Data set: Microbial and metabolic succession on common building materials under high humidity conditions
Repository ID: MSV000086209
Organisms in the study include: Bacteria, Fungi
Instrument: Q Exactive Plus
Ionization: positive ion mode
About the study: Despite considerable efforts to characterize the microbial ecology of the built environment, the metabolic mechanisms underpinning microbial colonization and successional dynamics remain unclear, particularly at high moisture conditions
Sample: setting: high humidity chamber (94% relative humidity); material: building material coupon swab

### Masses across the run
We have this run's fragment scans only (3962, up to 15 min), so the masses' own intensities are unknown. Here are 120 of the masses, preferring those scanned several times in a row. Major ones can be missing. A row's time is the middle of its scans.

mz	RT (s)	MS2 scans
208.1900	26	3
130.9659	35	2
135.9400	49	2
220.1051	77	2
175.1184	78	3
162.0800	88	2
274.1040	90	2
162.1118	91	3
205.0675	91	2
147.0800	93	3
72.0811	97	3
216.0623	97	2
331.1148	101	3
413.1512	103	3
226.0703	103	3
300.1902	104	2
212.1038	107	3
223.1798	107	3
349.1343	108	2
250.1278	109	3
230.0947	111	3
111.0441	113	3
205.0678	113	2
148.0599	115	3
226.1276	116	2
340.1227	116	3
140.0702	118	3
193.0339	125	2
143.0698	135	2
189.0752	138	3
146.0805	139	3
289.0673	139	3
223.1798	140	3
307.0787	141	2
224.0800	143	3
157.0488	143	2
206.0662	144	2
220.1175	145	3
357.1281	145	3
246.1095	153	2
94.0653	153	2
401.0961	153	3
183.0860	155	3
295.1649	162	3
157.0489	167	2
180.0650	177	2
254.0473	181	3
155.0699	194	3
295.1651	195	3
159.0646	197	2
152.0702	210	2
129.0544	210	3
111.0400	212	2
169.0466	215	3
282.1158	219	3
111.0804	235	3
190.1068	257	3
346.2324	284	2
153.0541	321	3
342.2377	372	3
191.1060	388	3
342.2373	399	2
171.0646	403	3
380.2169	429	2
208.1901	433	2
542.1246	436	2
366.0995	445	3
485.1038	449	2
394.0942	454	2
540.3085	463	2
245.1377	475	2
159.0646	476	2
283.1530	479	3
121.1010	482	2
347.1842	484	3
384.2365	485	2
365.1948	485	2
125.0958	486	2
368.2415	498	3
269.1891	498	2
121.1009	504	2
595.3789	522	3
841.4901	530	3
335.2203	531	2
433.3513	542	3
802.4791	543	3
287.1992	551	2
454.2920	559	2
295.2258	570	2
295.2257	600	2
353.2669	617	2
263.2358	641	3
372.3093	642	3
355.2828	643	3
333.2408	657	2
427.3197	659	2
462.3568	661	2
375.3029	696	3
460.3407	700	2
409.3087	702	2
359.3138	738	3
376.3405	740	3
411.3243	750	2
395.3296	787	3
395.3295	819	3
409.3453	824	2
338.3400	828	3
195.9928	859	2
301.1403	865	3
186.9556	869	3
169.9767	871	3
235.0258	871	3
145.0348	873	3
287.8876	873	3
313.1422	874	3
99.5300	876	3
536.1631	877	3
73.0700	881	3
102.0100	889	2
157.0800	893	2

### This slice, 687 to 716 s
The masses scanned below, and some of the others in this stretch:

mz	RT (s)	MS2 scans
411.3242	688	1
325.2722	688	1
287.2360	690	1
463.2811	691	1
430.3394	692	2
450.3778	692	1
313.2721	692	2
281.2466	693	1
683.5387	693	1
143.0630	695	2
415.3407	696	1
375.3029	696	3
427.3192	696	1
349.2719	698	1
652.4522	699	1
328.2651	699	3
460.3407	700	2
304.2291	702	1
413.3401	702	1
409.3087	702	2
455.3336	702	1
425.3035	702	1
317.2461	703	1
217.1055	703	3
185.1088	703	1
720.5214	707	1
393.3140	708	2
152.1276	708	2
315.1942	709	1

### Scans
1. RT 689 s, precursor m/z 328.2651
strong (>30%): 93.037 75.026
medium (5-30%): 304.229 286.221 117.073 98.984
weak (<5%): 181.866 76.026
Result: Ranked ion formulas (unconfirmed): C19H38NOS+ 0.30.

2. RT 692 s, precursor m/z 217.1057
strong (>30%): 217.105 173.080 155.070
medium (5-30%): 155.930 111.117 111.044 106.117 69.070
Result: Ranked ion formulas (unconfirmed): C10H17O5+ 0.67. The first would be C10H16O5 as [M+H]+. If C10H17O5+: assigned ions: 173.080 C8H13O4+, 155.070 C8H11O3+, 111.117 C8H15+, 111.044 C6H7O2+, 69.070 C5H9+.

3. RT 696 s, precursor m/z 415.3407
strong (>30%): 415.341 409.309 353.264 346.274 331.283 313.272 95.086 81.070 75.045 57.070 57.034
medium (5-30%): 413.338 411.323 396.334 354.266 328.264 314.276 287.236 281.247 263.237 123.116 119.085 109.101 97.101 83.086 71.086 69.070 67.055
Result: Best ion formula, uncertain: C24H47O5+. Class: Glycerolipids.
Peak formulas, by exact mass:
  331.283: C19H39O4+ loss of C5H8O
  313.272: C19H37O3+
  281.247: C18H33O2+
  123.116: C9H15+
  119.085: C9H11+
  109.101: C8H13+
  97.101: C7H13+
  95.086: C7H11+
  83.086: C6H11+
  81.070: C6H9+
  75.045: C3H7O2+
  71.086: C5H11+
  69.070: C5H9+
  67.055: C5H7+
  57.070: C4H9+
  57.034: C3H5O+

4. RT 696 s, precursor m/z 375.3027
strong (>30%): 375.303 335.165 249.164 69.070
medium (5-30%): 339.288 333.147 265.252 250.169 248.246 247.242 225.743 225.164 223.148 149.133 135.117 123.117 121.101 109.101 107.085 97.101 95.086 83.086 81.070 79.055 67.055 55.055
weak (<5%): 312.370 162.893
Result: Best ion formula, uncertain: C28H39+. This ion alone may not settle the call.
Peak formulas, by exact mass:
  375.303: C28H39+ (precursor)
  249.164: C19H21+
  247.242: C18H31+
  225.164: C17H21+
  223.148: C17H19+
  149.133: C11H17+
  135.117: C10H15+
  123.117: C9H15+
  121.101: C9H13+
  109.101: C8H13+
  107.085: C8H11+
  97.101: C7H13+
  95.086: C7H11+
  83.086: C6H11+
  81.070: C6H9+
  79.055: C6H7+
  69.070: C5H9+
  67.055: C5H7+
  55.055: C4H7+

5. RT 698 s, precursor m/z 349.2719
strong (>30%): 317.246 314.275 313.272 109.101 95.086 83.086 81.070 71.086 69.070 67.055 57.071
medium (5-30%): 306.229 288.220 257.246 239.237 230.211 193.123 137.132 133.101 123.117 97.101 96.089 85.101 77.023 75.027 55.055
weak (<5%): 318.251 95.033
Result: Best ion formula, uncertain: C22H37O3+. This scan alone may not settle the call.
Peak formulas, by exact mass:
  239.237: C16H31O+
  193.123: C12H17O2+
  137.132: C10H17+
  133.101: C10H13+
  123.117: C9H15+
  109.101: C8H13+
  97.101: C7H13+
  95.086: C7H11+
  85.101: C6H13+
  83.086: C6H11+
  81.070: C6H9+
  77.023: C2H5O3+
  71.086: C5H11+
  69.070: C5H9+
  67.055: C5H7+
  57.071: C4H9+
  55.055: C4H7+

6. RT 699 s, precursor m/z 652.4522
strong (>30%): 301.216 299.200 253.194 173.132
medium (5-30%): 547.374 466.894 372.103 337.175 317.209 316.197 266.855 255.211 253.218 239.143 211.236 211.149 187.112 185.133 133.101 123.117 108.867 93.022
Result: Likely formula C40H58O6 ([M+NH4]+, ion C40H62NO6+).
Peak formulas, by exact mass:
  301.216: C20H29O2+
  299.200: C20H27O2+
  255.211: C19H27+
  239.143: C17H19O+
  211.149: C16H19+
  187.112: C13H15O+
  185.133: C14H17+
  173.132: C13H17+
  133.101: C10H13+
  123.117: C9H15+

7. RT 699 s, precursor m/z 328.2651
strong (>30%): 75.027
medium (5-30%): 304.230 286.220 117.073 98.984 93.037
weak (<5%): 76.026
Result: Ranked ion formulas (unconfirmed): C19H38NOS+ 0.26.

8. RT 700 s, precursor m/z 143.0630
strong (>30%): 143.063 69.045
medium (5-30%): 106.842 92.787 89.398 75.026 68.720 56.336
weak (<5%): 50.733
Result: Likely formula C6H10N2S ([M+H]+, ion C6H11N2S+).
Ranked candidates for C6H10N2S [M+H]+:
  3-imidazol-1-ylpropane-1-thiol, SCCCn1ccnc1: 29%
  not listed: 71%
Peak formulas, by exact mass:
  143.063: C6H11N2S+ (precursor)
  75.026: C3H7S+ loss of C3H4N2
  69.045: C3H5N2+ loss of C3H6S

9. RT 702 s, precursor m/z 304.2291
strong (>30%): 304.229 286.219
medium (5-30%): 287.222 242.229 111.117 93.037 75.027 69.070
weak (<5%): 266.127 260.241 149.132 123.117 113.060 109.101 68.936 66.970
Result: Ranked ion formulas (unconfirmed): C16H34NO2S+ 0.59. The first would be C16H33NO2S as [M+H]+. If C16H34NO2S+: peaks explained: 286.219 C16H32NOS+, 260.241 C15H34NS+, 149.132 C11H17+, 123.117 C9H15+, 113.060 C6H9O2+, 111.117 C8H15+, 109.101 C8H13+, 93.037 C3H9OS+, 75.027 C3H7S+, 69.070 C5H9+. Mass differences fit H2O to 286.219.

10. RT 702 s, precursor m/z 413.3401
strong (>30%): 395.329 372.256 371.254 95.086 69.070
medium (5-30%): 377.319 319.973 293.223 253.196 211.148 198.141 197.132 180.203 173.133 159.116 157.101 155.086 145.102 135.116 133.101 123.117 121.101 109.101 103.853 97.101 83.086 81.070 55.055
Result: Composition C28H45O2+; not identified further. This scan alone may not settle the call.
Ranked candidates for C28H44O2 [M+H]+:
  1alpha-hydroxyvitamin D2, C=C1C(=CC=C2CCCC3(C)C2CCC3C(C)C=CC(C)C(C)C)CC(O)CC1O: 9%
  3beta-hydroxyergosta-8,24(28)-dien-7-one, C=C(CCC(C)C1CCC2C3=C(CCC21C)C1(C)CCC(O)CC1CC3=O)C(C)C: 4%
  not listed: 87%
Peak formulas, by exact mass:
  395.329: C28H43O+ loss of H2O
  377.319: C28H41+ loss of 2 H2O
  211.148: C16H19+
  197.132: C15H17+
  173.133: C13H17+
  159.116: C12H15+
  157.101: C12H13+
  155.086: C12H11+
  145.102: C11H13+
  135.116: C10H15+
  133.101: C10H13+
  123.117: C9H15+
  121.101: C9H13+
  109.101: C8H13+
  97.101: C7H13+
  95.086: C7H11+
  83.086: C6H11+
  81.070: C6H9+
  69.070: C5H9+
  55.055: C4H7+

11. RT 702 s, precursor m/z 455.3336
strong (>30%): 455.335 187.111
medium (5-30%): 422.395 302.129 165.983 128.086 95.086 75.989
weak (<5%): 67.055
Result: Composition C24H48NaO6+; not identified further. This ion alone may not settle the call.

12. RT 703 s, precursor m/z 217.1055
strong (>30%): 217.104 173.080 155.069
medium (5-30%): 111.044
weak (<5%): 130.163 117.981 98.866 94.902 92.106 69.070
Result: Fragments with one fitting formula: 111.044 C6H7O2+, 69.070 C5H9+.

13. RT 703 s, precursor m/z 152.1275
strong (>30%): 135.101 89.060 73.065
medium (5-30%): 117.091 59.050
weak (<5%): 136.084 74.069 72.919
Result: [M+NH4]+ of C6H14O3, probably 2-(2-Ethoxyethoxy)ethanol, CCOCCOCCO. Class: Organooxygen compounds.
Ranked candidates for C6H14O3 [M+NH4]+:
  2-(2-Ethoxyethoxy)ethanol, CCOCCOCCO: 81%
  not listed: 19%
Peak formulas, by exact mass:
  135.101: C6H15O3+ loss of NH3
  117.091: C6H13O2+ loss of H2O + NH3
  89.060: C4H9O2+
  73.065: C4H9O+ from *CCOCC
  59.050: C3H7O+

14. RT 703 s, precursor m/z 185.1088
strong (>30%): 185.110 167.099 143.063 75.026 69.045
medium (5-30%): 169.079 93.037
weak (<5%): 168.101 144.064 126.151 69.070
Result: Mass differences fit H2O to 167.099, C3H6 to 143.063.

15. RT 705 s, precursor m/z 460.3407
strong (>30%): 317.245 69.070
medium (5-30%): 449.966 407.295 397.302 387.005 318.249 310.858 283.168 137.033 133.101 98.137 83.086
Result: Composition C28H46NO4+; not identified further. This scan alone may not settle the call.

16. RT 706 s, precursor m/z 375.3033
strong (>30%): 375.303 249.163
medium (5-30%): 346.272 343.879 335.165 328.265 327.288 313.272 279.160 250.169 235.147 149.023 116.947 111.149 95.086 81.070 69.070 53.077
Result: Composition C28H39+; not identified further. This ion alone may not settle the call.

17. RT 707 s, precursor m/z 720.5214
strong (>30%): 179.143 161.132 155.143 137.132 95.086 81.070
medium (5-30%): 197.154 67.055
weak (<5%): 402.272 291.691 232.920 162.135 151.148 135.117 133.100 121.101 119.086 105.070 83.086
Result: Fragments with one fitting formula: 161.132 C12H17+, 137.132 C10H17+, 95.086 C7H11+, 81.070 C6H9+, 67.055 C5H7+.

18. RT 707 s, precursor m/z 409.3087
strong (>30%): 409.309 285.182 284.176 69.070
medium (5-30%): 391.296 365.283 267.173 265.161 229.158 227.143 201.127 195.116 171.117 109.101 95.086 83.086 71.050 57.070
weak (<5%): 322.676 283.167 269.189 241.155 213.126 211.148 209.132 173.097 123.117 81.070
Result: Best ion formula, uncertain: C28H41O2+.
Peak formulas, by exact mass:
  409.309: C28H41O2+ (precursor)
  365.283: C26H37O+ loss of C2H4O
  284.176: C19H24O2+•
  269.189: C19H25O+
  229.158: C16H21O+
  227.143: C16H19O+
  211.148: C16H19+
  209.132: C16H17+
  201.127: C14H17O+
  195.116: C15H15+
  173.097: C12H13O+
  171.117: C13H15+
  123.117: C9H15+
  109.101: C8H13+
  95.086: C7H11+
  83.086: C6H11+
  81.070: C6H9+
  71.050: C4H7O+
  69.070: C5H9+
  57.070: C4H9+

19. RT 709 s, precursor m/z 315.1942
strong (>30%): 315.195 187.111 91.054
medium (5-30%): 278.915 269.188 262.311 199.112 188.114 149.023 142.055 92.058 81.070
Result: Tentatively CC(C)c1ccc2c(c1)C(=O)CC1C(C)(C(=O)O)CCCC21C (C20H26O3, [M+H]+). Class: Prenol lipids.
Ranked candidates for C20H26O3 [M+H]+:
  CC(C)c1ccc2c(c1)C(=O)CC1C(C)(C(=O)O)CCCC21C: 68%
  CC(C)c1ccc2c(c1)CC(=O)C1C(C)(C(=O)O)CCCC21C: 6%
  CC(C)c1ccc2c(c1)C(=O)CC1C(C)(OC=O)CCCC21C: 5%
  not listed: 21%
Peak formulas, by exact mass:
  315.195: C20H27O3+ (precursor)
  199.112: C14H15O+
  187.111: C13H15O+
  149.023: C8H5O3+
  91.054: C7H7+
  81.070: C6H9+

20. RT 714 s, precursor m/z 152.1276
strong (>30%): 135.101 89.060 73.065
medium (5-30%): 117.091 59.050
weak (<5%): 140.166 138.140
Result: [M+NH4]+ of C6H14O3, probably 2-(2-Ethoxyethoxy)ethanol, CCOCCOCCO. Class: Organooxygen compounds.
Ranked candidates for C6H14O3 [M+NH4]+:
  2-(2-Ethoxyethoxy)ethanol, CCOCCOCCO: 81%
  not listed: 19%
Peak formulas, by exact mass:
  135.101: C6H15O3+ loss of NH3
  117.091: C6H13O2+ loss of H2O + NH3
  89.060: C4H9O2+
  73.065: C4H9O+ from *CCOCC
  59.050: C3H7O+

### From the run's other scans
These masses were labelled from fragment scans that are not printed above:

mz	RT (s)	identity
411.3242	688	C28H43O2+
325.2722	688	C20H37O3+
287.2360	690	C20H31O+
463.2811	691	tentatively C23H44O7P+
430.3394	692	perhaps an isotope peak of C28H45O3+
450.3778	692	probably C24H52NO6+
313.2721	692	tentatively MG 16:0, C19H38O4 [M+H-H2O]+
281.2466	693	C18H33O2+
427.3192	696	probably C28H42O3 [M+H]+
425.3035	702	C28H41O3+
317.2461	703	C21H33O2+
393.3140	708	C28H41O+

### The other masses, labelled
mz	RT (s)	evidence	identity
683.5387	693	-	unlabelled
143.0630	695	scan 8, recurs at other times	probably C6H10N2S [M+H]+ (perhaps background, or a peak's tail)
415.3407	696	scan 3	tentatively C24H47O5+
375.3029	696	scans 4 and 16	tentatively C28H39+
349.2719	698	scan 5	tentatively C22H37O3+
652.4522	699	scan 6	probably C40H58O6 [M+NH4]+
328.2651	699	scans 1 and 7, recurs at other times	unlabelled (perhaps background, or a peak's tail)
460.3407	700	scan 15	probably C28H46NO4+
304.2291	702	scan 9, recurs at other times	unlabelled (perhaps background, or a peak's tail)
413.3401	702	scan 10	probably C28H45O2+
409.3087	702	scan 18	tentatively C28H41O2+
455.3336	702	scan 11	probably C24H48NaO6+
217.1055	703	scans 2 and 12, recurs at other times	unlabelled (perhaps background, or a peak's tail)
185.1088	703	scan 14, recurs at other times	unlabelled (perhaps background, or a peak's tail)
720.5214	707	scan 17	unlabelled
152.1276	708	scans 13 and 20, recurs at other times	likely 2-(2-Ethoxyethoxy)ethanol, C6H14O3 [M+NH4]+, usually a lab contaminant (perhaps background, or a peak's tail)
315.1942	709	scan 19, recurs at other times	tentatively CC(C)c1ccc2c(c1)C(=O)CC1C(C)(C(=O)O)CCCC21C, C20H26O3 [M+H]+ (perhaps background, or a peak's tail)